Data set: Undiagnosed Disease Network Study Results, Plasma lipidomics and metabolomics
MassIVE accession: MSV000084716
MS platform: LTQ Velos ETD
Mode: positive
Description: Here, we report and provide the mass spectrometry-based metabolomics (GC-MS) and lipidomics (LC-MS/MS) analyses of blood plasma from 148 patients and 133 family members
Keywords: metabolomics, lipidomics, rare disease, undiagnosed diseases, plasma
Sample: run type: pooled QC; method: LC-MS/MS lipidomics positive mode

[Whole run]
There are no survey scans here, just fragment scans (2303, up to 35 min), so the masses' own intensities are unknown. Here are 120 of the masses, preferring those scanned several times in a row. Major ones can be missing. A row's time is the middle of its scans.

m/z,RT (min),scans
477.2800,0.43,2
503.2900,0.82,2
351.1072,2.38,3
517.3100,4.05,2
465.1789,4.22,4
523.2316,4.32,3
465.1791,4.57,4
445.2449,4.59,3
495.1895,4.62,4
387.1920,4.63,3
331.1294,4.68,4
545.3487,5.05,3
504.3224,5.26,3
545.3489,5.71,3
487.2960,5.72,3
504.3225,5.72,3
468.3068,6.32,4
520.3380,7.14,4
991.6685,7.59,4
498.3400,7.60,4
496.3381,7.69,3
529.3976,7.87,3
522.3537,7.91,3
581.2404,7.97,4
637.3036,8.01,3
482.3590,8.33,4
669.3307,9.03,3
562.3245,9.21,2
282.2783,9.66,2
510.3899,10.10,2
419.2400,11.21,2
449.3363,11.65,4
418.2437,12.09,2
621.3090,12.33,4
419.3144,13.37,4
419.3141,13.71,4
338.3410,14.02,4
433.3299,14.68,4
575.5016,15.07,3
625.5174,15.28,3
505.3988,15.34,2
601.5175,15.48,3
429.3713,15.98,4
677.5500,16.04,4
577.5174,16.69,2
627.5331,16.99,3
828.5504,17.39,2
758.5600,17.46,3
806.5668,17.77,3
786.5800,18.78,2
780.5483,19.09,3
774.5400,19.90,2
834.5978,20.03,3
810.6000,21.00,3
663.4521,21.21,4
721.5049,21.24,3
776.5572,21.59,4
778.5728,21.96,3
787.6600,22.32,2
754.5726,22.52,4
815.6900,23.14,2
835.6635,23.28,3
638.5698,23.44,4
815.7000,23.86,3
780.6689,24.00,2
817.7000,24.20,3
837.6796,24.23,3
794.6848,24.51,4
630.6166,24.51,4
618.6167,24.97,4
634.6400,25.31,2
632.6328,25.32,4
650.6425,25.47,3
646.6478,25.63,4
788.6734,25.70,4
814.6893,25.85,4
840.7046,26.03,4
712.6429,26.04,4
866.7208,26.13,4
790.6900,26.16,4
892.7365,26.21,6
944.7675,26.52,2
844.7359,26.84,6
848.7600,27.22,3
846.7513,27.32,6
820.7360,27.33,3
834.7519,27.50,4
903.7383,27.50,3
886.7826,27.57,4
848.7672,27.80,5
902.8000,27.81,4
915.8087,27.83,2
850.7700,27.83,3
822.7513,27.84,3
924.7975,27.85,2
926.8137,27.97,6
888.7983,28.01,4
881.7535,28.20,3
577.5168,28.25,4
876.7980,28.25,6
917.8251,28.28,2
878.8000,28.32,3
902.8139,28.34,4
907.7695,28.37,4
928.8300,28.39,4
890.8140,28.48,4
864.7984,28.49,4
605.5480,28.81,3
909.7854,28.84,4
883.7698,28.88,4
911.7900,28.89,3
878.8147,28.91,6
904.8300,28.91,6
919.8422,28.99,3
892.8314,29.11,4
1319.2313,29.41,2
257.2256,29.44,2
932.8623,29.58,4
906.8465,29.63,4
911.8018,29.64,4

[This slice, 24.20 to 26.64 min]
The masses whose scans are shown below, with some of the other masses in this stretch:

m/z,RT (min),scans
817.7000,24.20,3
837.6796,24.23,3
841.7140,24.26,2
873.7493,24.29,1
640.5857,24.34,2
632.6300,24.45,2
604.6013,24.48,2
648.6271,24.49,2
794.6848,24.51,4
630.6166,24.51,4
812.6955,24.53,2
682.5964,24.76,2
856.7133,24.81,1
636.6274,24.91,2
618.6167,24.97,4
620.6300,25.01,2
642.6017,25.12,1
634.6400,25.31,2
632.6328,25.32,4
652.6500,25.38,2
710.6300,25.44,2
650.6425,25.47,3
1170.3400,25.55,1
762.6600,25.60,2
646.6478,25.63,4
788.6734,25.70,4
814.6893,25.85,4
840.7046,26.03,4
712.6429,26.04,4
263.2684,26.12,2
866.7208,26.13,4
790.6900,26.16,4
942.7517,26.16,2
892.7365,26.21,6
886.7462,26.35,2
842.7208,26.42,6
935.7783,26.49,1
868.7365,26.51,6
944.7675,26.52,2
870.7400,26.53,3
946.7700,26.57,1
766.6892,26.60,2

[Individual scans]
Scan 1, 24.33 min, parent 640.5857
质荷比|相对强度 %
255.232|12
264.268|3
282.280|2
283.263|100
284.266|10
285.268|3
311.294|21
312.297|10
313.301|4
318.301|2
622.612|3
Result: Tentative composition C39H78NO5+.
Assigned peaks: m/z 255.232 C16H31O2+; m/z 283.263 C18H35O2+; m/z 311.294 C20H39O2+

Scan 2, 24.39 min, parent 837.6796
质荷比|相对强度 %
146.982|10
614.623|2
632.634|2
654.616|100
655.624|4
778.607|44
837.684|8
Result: Probably SM 42:1;O2, C47H95N2O6P, as [M+Na]+.
Assigned peaks: m/z 146.982 C2H5NaO4P+; m/z 778.607 C44H86NNaO6P+ (C3H9N lost); m/z 837.684 C47H95N2NaO6P+ (precursor)

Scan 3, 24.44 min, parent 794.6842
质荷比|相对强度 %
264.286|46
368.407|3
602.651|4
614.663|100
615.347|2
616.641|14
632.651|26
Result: The ion is C48H92NO7+. This scan alone may not settle the call.

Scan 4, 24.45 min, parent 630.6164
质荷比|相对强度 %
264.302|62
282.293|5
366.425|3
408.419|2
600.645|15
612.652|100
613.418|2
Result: The ion is C42H80NO2+. This scan alone may not settle the call. Much of the strong signal is not assigned to this ion.

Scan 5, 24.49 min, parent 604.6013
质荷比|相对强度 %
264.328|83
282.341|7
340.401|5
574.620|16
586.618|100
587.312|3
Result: The ion is C40H78NO2+. This scan alone may not settle the call. Much of the strong signal is not assigned to this ion.

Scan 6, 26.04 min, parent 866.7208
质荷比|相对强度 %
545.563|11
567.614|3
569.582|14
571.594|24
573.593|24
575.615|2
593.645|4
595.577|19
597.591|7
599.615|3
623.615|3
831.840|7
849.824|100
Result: Tentative composition C55H96NO6+. Much of the strong signal is not assigned to this ion.

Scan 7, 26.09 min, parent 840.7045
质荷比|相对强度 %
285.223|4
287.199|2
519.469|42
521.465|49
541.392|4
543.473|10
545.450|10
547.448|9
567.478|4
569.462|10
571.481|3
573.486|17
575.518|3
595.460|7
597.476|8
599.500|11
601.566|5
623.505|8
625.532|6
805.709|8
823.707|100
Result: The ion is C53H94NO6+.

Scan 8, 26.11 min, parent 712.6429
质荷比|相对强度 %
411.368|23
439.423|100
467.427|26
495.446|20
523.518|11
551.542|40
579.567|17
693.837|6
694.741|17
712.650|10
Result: Tentative composition C43H86NO6+.

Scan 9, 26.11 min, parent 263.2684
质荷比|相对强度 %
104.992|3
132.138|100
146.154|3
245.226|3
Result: Tentative composition C14H35N2O2+.
Assigned peaks: m/z 132.138 C7H18NO+

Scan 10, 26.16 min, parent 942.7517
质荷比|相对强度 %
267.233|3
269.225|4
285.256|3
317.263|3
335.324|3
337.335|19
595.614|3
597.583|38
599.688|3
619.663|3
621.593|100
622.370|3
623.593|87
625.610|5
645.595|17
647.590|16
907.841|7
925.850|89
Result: Tentative composition C61H100NO6+.

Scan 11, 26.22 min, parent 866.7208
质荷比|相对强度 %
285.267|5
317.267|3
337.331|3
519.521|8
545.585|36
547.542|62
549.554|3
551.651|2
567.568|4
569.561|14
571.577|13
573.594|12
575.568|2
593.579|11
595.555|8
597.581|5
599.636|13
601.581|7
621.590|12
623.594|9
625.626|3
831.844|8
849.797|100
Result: Tentative composition C55H96NO6+.

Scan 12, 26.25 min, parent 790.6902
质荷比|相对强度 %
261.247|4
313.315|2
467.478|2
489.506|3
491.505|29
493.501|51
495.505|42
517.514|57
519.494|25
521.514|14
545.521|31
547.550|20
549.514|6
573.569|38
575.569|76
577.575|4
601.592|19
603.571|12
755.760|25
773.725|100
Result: The ion is C49H92NO6+. This scan alone may not settle the call.

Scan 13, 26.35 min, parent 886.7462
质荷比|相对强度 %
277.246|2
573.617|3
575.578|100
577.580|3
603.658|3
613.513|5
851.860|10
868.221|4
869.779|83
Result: Tentative composition C55H100NO7+. This scan alone may not settle the call.

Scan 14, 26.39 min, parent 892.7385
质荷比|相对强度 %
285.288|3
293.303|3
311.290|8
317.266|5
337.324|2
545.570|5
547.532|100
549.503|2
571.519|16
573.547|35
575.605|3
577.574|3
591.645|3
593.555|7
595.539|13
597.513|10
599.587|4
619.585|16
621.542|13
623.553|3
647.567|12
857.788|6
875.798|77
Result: Tentative composition C57H98NO6+. This scan alone may not settle the call.

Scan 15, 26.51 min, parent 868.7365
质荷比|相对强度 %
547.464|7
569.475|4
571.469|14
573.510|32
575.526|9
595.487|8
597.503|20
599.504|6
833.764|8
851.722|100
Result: Tentative composition C55H98NO6+.

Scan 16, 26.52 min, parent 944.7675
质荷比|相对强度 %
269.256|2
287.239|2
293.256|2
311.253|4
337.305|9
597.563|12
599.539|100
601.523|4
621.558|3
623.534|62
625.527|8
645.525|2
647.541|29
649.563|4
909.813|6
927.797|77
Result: Tentative composition C61H102NO6+.

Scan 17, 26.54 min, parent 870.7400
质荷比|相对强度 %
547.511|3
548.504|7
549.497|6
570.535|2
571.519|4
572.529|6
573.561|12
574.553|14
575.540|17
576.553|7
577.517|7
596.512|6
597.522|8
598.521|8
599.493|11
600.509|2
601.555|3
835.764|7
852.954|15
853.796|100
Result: Tentative composition C55H98NO6+. What was isolated is the M+2 isotope of that ion.

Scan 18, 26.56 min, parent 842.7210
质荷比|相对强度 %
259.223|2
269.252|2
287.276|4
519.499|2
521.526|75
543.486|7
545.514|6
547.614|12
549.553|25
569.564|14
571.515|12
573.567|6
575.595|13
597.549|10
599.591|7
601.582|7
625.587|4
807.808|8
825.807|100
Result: Tentative composition C53H96NO6+.

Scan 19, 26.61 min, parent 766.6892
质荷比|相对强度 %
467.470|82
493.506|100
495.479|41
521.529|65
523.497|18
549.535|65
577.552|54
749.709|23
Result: Tentative composition C47H92NO6+. This scan alone may not settle the call.

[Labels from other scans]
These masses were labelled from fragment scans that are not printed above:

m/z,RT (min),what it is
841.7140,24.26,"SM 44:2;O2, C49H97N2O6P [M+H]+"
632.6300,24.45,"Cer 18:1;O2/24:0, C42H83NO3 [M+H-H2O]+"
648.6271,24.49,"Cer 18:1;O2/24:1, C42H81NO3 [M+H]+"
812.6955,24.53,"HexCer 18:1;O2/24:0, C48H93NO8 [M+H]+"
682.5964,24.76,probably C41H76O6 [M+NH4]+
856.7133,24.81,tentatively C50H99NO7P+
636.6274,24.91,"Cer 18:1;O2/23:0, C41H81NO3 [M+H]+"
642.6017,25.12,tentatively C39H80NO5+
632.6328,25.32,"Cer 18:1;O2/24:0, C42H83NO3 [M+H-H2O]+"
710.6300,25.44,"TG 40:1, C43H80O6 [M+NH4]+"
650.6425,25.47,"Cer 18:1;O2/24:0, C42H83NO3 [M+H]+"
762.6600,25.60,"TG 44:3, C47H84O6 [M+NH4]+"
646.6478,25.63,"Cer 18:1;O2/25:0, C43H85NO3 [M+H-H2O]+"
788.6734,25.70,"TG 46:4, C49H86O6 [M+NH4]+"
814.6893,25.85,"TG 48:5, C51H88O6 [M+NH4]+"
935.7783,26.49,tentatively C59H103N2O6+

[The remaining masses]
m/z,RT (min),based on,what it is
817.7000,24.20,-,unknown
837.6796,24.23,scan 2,"likely SM 42:1;O2, C47H95N2O6P [M+Na]+"
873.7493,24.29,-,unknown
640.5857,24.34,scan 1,tentatively C39H78NO5+
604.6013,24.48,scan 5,probably C40H78NO2+ (the spectrum may be mixed)
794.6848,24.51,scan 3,probably C48H92NO7+
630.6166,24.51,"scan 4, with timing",probably [M+H-H2O]+ of the molecule that gives 648.6271 (Cer 18:1;O2/24:1)
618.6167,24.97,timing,probably [M+H-H2O]+ of the molecule that gives 636.6274 (Cer 18:1;O2/23:0)
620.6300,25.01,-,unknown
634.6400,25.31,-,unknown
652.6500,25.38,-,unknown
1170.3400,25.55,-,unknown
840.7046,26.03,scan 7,probably C53H94NO6+
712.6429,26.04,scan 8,tentatively C43H86NO6+
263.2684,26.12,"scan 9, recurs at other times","tentatively C14H35N2O2+ (perhaps background, or a peak's tail)"
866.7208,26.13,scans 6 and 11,tentatively C55H96NO6+ (the spectrum may be mixed)
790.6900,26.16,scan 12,probably C49H92NO6+
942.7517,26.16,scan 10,tentatively C61H100NO6+
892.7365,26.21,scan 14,tentatively C57H98NO6+
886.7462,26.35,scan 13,tentatively C55H100NO7+
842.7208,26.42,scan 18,tentatively C53H96NO6+
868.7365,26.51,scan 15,tentatively C55H98NO6+
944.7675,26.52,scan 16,tentatively C61H102NO6+
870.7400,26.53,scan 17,perhaps an isotope peak of C55H98NO6+
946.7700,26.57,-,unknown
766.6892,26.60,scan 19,tentatively C47H92NO6+

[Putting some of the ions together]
- At 24.49 min, 2 masses probably come from one molecule, Cer 18:1;O2/24:1 (C42H81NO3): 648.6271 [M+H]+ and 630.6166 [M+H-H2O]+.
- At 24.91 min, 2 masses probably come from one molecule, Cer 18:1;O2/23:0 (C41H81NO3): 636.6274 [M+H]+ and 618.6167 [M+H-H2O]+.